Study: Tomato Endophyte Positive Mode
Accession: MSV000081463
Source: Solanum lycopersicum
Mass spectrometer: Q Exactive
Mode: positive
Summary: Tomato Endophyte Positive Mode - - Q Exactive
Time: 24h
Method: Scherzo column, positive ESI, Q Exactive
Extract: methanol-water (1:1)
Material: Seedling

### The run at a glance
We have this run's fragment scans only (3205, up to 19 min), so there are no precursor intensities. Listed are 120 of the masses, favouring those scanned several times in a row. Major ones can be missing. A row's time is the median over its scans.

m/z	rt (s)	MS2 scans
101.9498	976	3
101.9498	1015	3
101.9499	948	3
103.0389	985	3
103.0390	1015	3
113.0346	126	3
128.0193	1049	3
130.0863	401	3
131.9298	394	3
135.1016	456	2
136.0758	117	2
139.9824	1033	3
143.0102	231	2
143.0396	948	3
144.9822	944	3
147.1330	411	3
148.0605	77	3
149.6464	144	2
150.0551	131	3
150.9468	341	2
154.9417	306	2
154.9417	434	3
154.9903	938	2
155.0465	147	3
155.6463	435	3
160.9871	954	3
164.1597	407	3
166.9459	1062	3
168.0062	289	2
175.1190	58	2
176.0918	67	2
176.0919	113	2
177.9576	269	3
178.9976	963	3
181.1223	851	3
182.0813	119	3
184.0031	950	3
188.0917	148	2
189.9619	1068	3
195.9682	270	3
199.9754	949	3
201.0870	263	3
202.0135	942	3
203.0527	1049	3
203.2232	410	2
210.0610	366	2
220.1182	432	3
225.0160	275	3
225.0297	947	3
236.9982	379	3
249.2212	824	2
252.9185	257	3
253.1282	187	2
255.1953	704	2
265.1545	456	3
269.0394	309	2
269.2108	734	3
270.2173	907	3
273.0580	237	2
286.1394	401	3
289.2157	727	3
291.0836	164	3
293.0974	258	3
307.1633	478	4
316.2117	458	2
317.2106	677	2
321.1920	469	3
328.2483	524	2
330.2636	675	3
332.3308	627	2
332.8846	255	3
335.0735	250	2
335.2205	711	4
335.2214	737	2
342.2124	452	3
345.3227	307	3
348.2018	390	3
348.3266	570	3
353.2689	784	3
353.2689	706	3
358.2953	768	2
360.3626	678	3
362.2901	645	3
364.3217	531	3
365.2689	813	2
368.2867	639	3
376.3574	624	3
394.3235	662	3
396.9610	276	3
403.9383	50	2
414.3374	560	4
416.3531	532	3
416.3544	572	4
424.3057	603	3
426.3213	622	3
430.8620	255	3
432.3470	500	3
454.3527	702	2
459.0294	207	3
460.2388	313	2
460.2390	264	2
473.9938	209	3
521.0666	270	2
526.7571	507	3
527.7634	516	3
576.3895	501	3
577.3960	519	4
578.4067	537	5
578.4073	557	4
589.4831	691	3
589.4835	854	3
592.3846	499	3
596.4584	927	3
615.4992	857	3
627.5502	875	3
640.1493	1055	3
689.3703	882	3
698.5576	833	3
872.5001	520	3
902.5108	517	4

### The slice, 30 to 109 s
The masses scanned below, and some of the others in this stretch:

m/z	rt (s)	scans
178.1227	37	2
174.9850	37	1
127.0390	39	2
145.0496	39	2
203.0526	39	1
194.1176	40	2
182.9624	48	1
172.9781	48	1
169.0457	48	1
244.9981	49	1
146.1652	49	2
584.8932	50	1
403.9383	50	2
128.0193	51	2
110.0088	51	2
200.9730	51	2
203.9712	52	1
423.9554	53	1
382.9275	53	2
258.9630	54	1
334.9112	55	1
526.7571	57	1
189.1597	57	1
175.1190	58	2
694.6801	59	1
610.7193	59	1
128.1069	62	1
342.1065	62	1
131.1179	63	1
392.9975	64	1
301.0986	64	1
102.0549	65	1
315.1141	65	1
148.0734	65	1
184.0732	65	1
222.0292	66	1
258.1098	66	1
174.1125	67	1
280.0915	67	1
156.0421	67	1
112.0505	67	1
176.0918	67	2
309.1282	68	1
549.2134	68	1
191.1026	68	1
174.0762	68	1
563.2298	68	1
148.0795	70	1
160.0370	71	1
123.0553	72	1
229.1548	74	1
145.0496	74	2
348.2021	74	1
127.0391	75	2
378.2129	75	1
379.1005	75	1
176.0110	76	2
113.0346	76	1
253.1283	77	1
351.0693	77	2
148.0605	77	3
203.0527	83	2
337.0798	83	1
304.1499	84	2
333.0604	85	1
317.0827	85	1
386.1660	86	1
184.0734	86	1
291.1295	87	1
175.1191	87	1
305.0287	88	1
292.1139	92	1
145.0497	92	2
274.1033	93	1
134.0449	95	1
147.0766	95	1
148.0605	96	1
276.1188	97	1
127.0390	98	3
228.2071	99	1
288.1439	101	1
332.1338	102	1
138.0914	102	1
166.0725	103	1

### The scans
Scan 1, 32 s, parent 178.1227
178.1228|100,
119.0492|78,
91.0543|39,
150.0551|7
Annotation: Ion formula C11H16NO+; adduct and structure open. Confidence 1.00.
Candidates for C11H16NO [M]+, with the chance of each:
  [(E)-2-(4-hydroxyphenyl)ethenyl]-trimethylazanium, C[N+](C)(C)C=Cc1ccc(O)cc1 (0.12)
  trimethyl(phenacyl)azanium, C[N+](C)(C)CC(=O)c1ccccc1 (0.10)
  trimethyl-(4-methylbenzoyl)azanium, Cc1ccc(C(=O)[N+](C)(C)C)cc1 (0.06)
  (2-formylphenyl)methyl-trimethylazanium, C[N+](C)(C)Cc1ccccc1C=O (0.05)
  other (0.67)
Peak formulas, by exact mass:
  91.0543 C7H7+
  119.0492 C8H7O+
  178.1228 C11H16NO+ precursor

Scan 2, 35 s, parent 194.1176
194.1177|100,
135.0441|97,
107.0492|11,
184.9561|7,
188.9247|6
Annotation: Ion formula C11H16NO2+; adduct and structure open. Confidence 0.99.
Peak formulas, by exact mass:
  107.0492 C7H7O+
  135.0441 C8H7O2+
  194.1177 C11H16NO2+ precursor

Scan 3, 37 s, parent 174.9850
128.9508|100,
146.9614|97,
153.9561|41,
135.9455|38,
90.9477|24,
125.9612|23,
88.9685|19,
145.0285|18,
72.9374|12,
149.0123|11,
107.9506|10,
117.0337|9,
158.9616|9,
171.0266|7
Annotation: Reads as inorganic or metal-containing ion. Confidence 0.80.

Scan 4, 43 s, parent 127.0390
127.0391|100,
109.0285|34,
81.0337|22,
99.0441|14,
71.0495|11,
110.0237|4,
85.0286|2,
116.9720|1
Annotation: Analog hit: patulin | O=C1C=C2C(=CCOC2O)O1 | [M+H]+ | delta -27.9949 | -CO. Formula C6H6O3, [M+H]+. The scaffold is a hypothesis.
Peak formulas, by exact mass:
  71.0495 C4H7O+
  81.0337 C5H5O+
  85.0286 C4H5O2+
  99.0441 C5H7O2+
  109.0285 C6H5O2+
  127.0391 C6H7O3+ precursor

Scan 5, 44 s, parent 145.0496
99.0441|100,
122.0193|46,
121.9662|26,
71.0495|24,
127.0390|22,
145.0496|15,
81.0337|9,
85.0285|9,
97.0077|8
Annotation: Ion formula C6H9O4+; adduct and structure open. Confidence 1.00.
Peak formulas, by exact mass:
  71.0495 C4H7O+
  81.0337 C5H5O+
  85.0285 C4H5O2+
  99.0441 C5H7O2+
  127.0390 C6H7O3+
  145.0496 C6H9O4+ precursor

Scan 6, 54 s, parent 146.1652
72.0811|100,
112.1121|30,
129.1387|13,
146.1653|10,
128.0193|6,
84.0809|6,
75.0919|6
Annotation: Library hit: spermidine; C7H19N3; [M+H]+; NCCCCNCCCN. Belongs to Organic nitrogen compounds > Organonitrogen compounds.
Peak formulas, by exact mass:
  72.0811 C4H10N+ from *CCCCN
  75.0919 C3H11N2+
  129.1387 C7H17N2+
  146.1653 C7H20N3+ precursor

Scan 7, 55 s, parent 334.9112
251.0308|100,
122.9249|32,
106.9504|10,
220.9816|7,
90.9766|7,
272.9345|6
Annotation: Reads as inorganic or metal-containing ion. Confidence 0.65.

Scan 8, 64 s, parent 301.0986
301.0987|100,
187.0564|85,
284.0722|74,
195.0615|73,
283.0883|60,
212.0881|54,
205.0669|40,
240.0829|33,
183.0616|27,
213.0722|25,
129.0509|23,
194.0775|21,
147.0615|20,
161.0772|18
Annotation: Mass differences fit NH3 to 284.0722, H2O to 283.0883. Ranked ion formulas (unconfirmed): C16H14FN2O3+ 0.71. If right, neutral C16H13FN2O3, [M+H]+. Assuming C16H14FN2O3+: assigned ions: 284.0722 C16H11FNO3+, 283.0883 C16H12FN2O2+, 240.0829 C15H11FNO+, 212.0881 C14H11FN+, 205.0669 C12H10FO2+, 195.0615 C14H8F+, 187.0564 C12H8FO+, 183.0616 C13H8F+, 147.0615 C10H8F+. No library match.

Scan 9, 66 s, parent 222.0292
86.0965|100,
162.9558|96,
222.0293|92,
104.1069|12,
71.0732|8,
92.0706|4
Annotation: Best structure, with high confidence: Phosphocholine, C[N+](C)(C)CCOP(=O)([O-])O (C5H14NO4P, [M+K]+). Confidence 0.92.
Candidates for C5H14NO4P [M+K]+, with the chance of each:
  Phosphocholine, C[N+](C)(C)CCOP(=O)([O-])O (0.92)
  other (0.08)
Peak formulas, by exact mass:
  86.0965 C5H12N+
  104.1069 C5H14NO+ choline
  162.9558 C2H5KO4P+
  222.0293 C5H14KNO4P+ precursor

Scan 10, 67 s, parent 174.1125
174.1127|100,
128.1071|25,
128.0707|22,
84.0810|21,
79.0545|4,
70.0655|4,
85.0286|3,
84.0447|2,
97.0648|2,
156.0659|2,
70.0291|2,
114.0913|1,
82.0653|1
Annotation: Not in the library, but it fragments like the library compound (CC(O)CNC(C)C(=O)O) offset by +26.0157 = +C2H2. That gives C8H15NO3 ([M+H]+). The scaffold is a hypothesis.
Peak formulas, by exact mass:
  70.0655 C4H8N+
  84.0447 C4H6NO+
  84.0810 C5H10N+
  114.0913 C6H12NO+
  128.0707 C6H10NO2+
  128.1071 C7H14NO+
  174.1127 C8H16NO3+ precursor

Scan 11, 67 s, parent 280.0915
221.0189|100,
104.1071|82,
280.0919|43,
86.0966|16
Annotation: Best structure, with high confidence: Glycero-3-phosphocholine, C[N+](C)(C)CCOP(=O)([O-])OCC(O)CO (C8H20NO6P, [M+Na]+). Confidence 0.98. Class: Glycerophospholipids.
Candidates for C8H20NO6P [M+Na]+, with the chance of each:
  Glycero-3-phosphocholine, C[N+](C)(C)CCOP(=O)([O-])OCC(O)CO (0.98)
  other (0.02)
Peak formulas, by exact mass:
  86.0966 C5H12N+
  104.1071 C5H14NO+ choline
  221.0189 C5H11NaO6P+ from *CCOP(=O)([O-])OCC(O)CO
  280.0919 C8H20NNaO6P+ precursor

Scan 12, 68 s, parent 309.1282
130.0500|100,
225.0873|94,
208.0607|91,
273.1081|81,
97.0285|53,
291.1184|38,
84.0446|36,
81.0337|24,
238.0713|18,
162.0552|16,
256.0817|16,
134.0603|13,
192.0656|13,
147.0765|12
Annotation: Ion C11H21N2O8+, likely [M+H]+ of C11H20N2O8; structure open. Confidence 1.00. Class: Carboxylic acids and derivatives.
Candidates for C11H20N2O8 [M+H]+, with the chance of each:
  NC(=O)CCC(NCC(=O)C(O)C(O)C(O)CO)C(=O)O (0.45)
  NC(=O)CCC(NC(C=O)C(O)C(O)C(O)CO)C(=O)O (in silico) (0.03)
  other (0.52)
Peak formulas, by exact mass:
  81.0337 C5H5O+
  84.0446 C4H6NO+
  97.0285 C5H5O2+
  130.0500 C5H8NO3+
  134.0603 C8H8NO+
  147.0765 C5H11N2O3+
  162.0552 C9H8NO2+
  192.0656 C10H10NO3+
  208.0607 C10H10NO4+
  225.0873 C10H13N2O4+
  238.0713 C11H12NO5+
  256.0817 C11H14NO6+
  273.1081 C11H17N2O6+
  291.1184 C11H19N2O7+

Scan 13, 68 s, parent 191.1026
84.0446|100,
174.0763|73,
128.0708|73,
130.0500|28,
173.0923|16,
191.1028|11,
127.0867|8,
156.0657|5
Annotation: Ion C7H15N2O4+, likely [M+H]+ of C7H14N2O4; structure open. Confidence 0.99. Class: Carboxylic acids and derivatives.
Candidates for C7H14N2O4 [M+H]+, with the chance of each:
  n5-(2-hydroxyethyl)-l-glutamine, NC(CCC(=O)NCCO)C(=O)O (0.41)
  other (0.59)
Peak formulas, by exact mass:
  84.0446 C4H6NO+
  127.0867 C6H11N2O+
  128.0708 C6H10NO2+
  130.0500 C5H8NO3+
  156.0657 C7H10NO3+
  173.0923 C7H13N2O3+
  174.0763 C7H12NO4+
  191.1028 C7H15N2O4+ precursor

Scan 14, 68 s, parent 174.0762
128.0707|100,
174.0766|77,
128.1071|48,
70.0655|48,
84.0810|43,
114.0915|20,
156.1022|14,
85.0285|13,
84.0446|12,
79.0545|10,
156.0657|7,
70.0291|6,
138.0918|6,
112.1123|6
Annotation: Appears at about the same time as scan 13, and together they fit one molecule, C7H14N2O4, as [M+H]+ there and [M+H-NH3]+ here. So this ion is probably C7H12NO4+.
Peak formulas, by exact mass:
  70.0291 C3H4NO+
  70.0655 C4H8N+
  79.0545 C6H7+
  84.0446 C4H6NO+
  84.0810 C5H10N+
  85.0285 C4H5O2+
  128.0707 C6H10NO2+
  156.0657 C7H10NO3+
  174.0766 C7H12NO4+ precursor

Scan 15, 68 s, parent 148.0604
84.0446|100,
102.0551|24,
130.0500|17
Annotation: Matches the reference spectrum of glutamic acid. Formula C5H9NO4, ion [M+H]+, structure OC(=O)CCC(N)C(=O)O. Compound class: Organic acids and derivatives / Carboxylic acids and derivatives.
Peak formulas, by exact mass:
  84.0446 C4H6NO+
  102.0551 C4H8NO2+
  130.0500 C5H8NO3+

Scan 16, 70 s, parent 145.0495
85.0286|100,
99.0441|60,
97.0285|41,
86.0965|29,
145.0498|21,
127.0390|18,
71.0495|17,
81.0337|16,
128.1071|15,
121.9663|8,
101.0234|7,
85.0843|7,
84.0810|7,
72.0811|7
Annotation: Formula only (level 4): ion C6H9O4+; adduct uncertain.
Peak formulas, by exact mass:
  71.0495 C4H7O+
  81.0337 C5H5O+
  85.0286 C4H5O2+
  97.0285 C5H5O2+
  99.0441 C5H7O2+
  101.0234 C4H5O3+
  127.0390 C6H7O3+
  145.0498 C6H9O4+ precursor

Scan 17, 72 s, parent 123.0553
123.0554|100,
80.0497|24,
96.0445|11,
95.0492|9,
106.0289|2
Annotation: Ion formula C6H7N2O+; adduct and structure open. Confidence 1.00. Class: Pyridines and derivatives.
Peak formulas, by exact mass:
  80.0497 C5H6N+
  96.0445 C5H6NO+
  106.0289 C6H4NO+
  123.0554 C6H7N2O+ precursor

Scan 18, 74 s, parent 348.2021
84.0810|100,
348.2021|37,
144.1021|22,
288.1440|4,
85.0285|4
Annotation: Best ion formula, uncertain: C16H30NO7+. This spectrum alone may not be enough to confirm it. Confidence 0.57.
Peak formulas, by exact mass:
  85.0285 C4H5O2+
  288.1440 C13H22NO6+
  348.2021 C16H30NO7+ precursor

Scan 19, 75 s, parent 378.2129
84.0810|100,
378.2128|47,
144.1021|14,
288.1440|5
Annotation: Small ions: 144.1021 C7H14NO2+, 84.0810 C5H10N+. Ranked ion formulas (unconfirmed): C17H32NO8+ 0.83. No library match.

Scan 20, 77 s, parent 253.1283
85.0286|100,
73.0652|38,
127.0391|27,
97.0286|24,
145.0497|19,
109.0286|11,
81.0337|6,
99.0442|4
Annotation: Ion C10H21O7+, likely [M+H]+ of C10H20O7; structure open. Confidence 0.98.
Peak formulas, by exact mass:
  73.0652 C4H9O+
  81.0337 C5H5O+
  85.0286 C4H5O2+
  97.0286 C5H5O2+
  99.0442 C5H7O2+
  109.0286 C6H5O2+
  127.0391 C6H7O3+

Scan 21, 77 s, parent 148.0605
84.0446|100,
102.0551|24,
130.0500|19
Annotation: Putatively glutamic acid (C5H9NO4, [M+H]+): NC(CCC(=O)O)C(=O)O. Compound class: Carboxylic acids and derivatives.
Peak formulas, by exact mass:
  84.0446 C4H6NO+
  102.0551 C4H8NO2+
  130.0500 C5H8NO3+

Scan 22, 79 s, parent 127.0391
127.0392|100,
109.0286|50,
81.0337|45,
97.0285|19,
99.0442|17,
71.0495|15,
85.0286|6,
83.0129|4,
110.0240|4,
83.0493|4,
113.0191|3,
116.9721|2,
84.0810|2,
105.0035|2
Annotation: Ion formula C6H7O3+; adduct and structure open. Confidence 1.00.
Peak formulas, by exact mass:
  71.0495 C4H7O+
  81.0337 C5H5O+
  83.0129 C4H3O2+
  83.0493 C5H7O+
  85.0286 C4H5O2+
  97.0285 C5H5O2+
  99.0442 C5H7O2+
  109.0286 C6H5O2+
  127.0392 C6H7O3+ precursor

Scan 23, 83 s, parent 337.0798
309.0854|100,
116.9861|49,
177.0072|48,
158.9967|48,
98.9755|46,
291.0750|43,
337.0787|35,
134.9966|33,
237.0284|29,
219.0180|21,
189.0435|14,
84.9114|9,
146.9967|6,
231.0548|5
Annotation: Reads as metal adduct ion. Confidence 0.85.

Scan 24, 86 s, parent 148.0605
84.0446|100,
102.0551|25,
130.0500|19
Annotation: Best structure, with high confidence: glutamic acid, NC(CCC(=O)O)C(=O)O (C5H9NO4, [M+H]+). Confidence 0.94. Class: Carboxylic acids and derivatives.
Candidates for C5H9NO4 [M+H]+, with the chance of each:
  glutamic acid, NC(CCC(=O)O)C(=O)O (0.94)
  other (0.06)
Peak formulas, by exact mass:
  84.0446 C4H6NO+
  102.0551 C4H8NO2+
  130.0500 C5H8NO3+

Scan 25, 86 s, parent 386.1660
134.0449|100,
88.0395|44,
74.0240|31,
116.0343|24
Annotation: Small ions: 116.0343 C4H6NO3+, 88.0395 C3H6NO2+, 74.0240 C2H4NO2+. Formula: undetermined. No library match.

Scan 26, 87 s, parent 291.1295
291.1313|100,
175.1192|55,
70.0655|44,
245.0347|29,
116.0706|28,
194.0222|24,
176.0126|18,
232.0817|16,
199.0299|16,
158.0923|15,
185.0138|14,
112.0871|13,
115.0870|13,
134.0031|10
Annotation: Ion C10H19N4O6+, likely [M+H]+ of C10H18N4O6; structure open. Confidence 0.94. Class: Carboxylic acids and derivatives.
Candidates for C10H18N4O6 [M+H]+, with the chance of each:
  N=C(N)NCCCC(NC(=O)CC(O)C(=O)O)C(=O)O (0.11)
  Argininosuccinic acid, N=C(NCCCC(N)C(=O)O)NC(CC(=O)O)C(=O)O (0.06)
  other (0.83)
Peak formulas, by exact mass:
  70.0655 C4H8N+
  112.0871 C5H10N3+
  115.0870 C5H11N2O+
  116.0706 C5H10NO2+
  158.0923 C6H12N3O2+
  175.1192 C6H15N4O2+
  232.0817 C9H14NO6+
  291.1313 C10H19N4O6+ precursor

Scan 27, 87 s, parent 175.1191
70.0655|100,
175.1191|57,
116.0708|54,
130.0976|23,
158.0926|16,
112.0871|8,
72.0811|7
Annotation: Ion formula C6H15N4O2+; adduct and structure open. Confidence 1.00. Class: Carboxylic acids and derivatives.
Peak formulas, by exact mass:
  70.0655 C4H8N+
  72.0811 C4H10N+
  112.0871 C5H10N3+
  116.0708 C5H10NO2+
  130.0976 C5H12N3O+
  158.0926 C6H12N3O2+
  175.1191 C6H15N4O2+ precursor

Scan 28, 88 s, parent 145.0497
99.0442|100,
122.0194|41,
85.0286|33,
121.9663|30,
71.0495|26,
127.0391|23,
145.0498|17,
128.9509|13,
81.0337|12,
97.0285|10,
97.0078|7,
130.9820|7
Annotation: Ion formula C6H9O4+; adduct and structure open. Confidence 1.00.
Peak formulas, by exact mass:
  71.0495 C4H7O+
  81.0337 C5H5O+
  85.0286 C4H5O2+
  97.0285 C5H5O2+
  99.0442 C5H7O2+
  127.0391 C6H7O3+
  145.0498 C6H9O4+ precursor

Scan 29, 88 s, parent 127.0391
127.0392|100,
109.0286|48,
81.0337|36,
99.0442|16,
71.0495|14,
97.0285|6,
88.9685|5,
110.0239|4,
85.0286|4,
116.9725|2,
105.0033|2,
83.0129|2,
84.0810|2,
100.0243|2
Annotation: Ion formula C6H7O3+; adduct and structure open. Confidence 1.00.
Peak formulas, by exact mass:
  71.0495 C4H7O+
  81.0337 C5H5O+
  83.0129 C4H3O2+
  85.0286 C4H5O2+
  97.0285 C5H5O2+
  99.0442 C5H7O2+
  109.0286 C6H5O2+
  127.0392 C6H7O3+ precursor

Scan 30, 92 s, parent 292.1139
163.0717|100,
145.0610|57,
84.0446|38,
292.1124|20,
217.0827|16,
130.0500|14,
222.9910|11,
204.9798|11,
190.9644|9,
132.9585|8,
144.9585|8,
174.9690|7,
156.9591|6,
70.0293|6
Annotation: Ion formula C10H18N3O7+; adduct and structure open. This ion alone may not settle the call. Confidence 0.95.
Peak formulas, by exact mass:
  70.0293 C3H4NO+
  84.0446 C4H6NO+
  130.0500 C5H8NO3+
  145.0610 C5H9N2O3+
  163.0717 C5H11N2O4+
  217.0827 C8H13N2O5+
  292.1124 C10H18N3O7+ precursor

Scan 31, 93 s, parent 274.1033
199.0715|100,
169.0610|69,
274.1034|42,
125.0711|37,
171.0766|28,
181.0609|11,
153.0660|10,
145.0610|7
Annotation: Ion C10H16N3O6+, likely [M+H]+ of C10H15N3O6; structure open. Confidence 0.86. Class: Carboxylic acids and derivatives.
Peak formulas, by exact mass:
  125.0711 C6H9N2O+
  145.0610 C5H9N2O3+
  153.0660 C7H9N2O2+
  169.0610 C7H9N2O3+
  171.0766 C7H11N2O3+
  181.0609 C8H9N2O3+
  199.0715 C8H11N2O4+
  274.1034 C10H16N3O6+ precursor

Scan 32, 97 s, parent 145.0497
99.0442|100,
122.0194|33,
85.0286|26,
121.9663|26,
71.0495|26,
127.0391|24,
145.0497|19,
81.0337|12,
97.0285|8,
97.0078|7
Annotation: Ion formula C6H9O4+; adduct and structure open. Confidence 1.00.
Peak formulas, by exact mass:
  71.0495 C4H7O+
  81.0337 C5H5O+
  85.0286 C4H5O2+
  97.0285 C5H5O2+
  99.0442 C5H7O2+
  127.0391 C6H7O3+
  145.0497 C6H9O4+ precursor

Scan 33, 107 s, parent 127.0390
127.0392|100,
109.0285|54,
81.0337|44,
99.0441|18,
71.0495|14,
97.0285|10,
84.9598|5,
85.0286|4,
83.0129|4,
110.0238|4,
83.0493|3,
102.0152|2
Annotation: Level 3: related to the [M+H]+ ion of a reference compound, Cc1cc(O)c(C)o1, with +O -H2 (+13.9793 Da). Formula C6H6O3, [M+H]+. Treat the relationship as a lead only.
Peak formulas, by exact mass:
  71.0495 C4H7O+
  81.0337 C5H5O+
  83.0129 C4H3O2+
  85.0286 C4H5O2+
  99.0441 C5H7O2+
  109.0285 C6H5O2+
  127.0392 C6H7O3+ precursor

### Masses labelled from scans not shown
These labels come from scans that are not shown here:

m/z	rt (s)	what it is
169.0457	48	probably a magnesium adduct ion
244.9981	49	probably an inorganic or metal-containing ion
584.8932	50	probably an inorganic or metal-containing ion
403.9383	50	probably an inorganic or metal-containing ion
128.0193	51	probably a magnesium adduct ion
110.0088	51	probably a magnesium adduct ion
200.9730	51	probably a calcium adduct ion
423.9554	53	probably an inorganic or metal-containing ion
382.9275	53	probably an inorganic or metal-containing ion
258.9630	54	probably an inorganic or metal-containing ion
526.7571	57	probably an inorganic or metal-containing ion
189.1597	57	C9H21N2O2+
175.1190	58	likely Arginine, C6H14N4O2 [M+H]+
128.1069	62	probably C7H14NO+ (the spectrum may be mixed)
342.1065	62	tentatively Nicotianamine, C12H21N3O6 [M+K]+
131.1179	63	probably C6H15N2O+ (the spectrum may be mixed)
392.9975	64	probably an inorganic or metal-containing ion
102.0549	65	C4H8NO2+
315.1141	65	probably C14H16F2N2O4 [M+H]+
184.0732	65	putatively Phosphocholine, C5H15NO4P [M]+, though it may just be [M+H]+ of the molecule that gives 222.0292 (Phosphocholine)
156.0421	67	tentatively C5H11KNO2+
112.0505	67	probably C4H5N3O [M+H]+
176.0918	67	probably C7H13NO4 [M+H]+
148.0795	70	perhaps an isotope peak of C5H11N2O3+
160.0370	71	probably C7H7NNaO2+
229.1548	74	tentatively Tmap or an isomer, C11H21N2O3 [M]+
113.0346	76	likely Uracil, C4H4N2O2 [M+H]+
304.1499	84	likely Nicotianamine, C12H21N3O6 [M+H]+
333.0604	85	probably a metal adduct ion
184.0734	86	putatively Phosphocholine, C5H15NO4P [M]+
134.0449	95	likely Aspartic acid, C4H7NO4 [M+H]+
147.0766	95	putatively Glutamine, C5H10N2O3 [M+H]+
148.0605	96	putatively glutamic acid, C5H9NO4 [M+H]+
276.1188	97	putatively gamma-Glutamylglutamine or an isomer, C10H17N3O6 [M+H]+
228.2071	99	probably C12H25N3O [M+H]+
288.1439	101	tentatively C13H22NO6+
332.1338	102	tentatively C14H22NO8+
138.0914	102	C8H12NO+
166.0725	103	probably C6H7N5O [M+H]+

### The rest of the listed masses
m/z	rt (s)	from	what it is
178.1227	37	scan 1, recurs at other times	C11H16NO+ (perhaps background, or a peak's tail)
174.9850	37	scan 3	probably an inorganic or metal-containing ion
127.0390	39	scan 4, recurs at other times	probably C6H6O3 [M+H]+ (perhaps background, or a peak's tail)
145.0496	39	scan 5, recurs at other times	C6H9O4+ (perhaps background, or a peak's tail)
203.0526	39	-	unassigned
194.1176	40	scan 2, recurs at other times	C11H16NO2+ (perhaps background, or a peak's tail)
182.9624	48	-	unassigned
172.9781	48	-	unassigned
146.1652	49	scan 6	putatively spermidine, C7H19N3 [M+H]+
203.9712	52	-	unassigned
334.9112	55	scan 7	probably an inorganic or metal-containing ion
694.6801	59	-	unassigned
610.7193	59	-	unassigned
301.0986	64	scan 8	unassigned
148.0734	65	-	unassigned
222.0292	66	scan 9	Phosphocholine, C5H14NO4P [M+K]+
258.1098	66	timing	probably [M+H]+ of the molecule that gives 280.0915 (Glycero-3-phosphocholine)
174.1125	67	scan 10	probably C8H15NO3 [M+H]+
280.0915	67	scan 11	Glycero-3-phosphocholine, C8H20NO6P [M+Na]+
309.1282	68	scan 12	probably C11H20N2O8 [M+H]+
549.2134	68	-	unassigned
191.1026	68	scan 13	probably C7H14N2O4 [M+H]+
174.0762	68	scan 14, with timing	probably [M+H-NH3]+ of the molecule that gives 191.1026 (C7H14N2O4)
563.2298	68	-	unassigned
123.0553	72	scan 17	C6H7N2O+
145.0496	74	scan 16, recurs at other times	C6H9O4+ (perhaps background, or a peak's tail)
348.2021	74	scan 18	tentatively C16H30NO7+
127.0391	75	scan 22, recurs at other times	C6H7O3+ (perhaps background, or a peak's tail)
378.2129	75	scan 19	unassigned
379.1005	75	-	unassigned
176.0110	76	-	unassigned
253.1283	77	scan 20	probably C10H20O7 [M+H]+
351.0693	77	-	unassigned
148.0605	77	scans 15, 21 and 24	putatively glutamic acid, C5H9NO4 [M+H]+
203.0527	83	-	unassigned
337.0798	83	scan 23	probably a metal adduct ion
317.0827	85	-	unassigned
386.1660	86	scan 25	unassigned
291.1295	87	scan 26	probably C10H18N4O6 [M+H]+
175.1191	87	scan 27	C6H15N4O2+
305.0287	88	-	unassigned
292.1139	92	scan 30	probably C10H18N3O7+
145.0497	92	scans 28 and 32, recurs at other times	C6H9O4+ (perhaps background, or a peak's tail)
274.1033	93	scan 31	probably C10H15N3O6 [M+H]+
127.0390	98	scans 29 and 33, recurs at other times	probably C6H6O3 [M+H]+ (perhaps background, or a peak's tail)

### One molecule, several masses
- At 67 s, 2 masses probably come from one molecule, Glycero-3-phosphocholine (C8H20NO6P): 280.0915 [M+Na]+ and 258.1098 [M+H]+.
- At 68 s, 2 masses probably come from one molecule, C7H14N2O4: 191.1026 [M+H]+ and 174.0762 [M+H-NH3]+.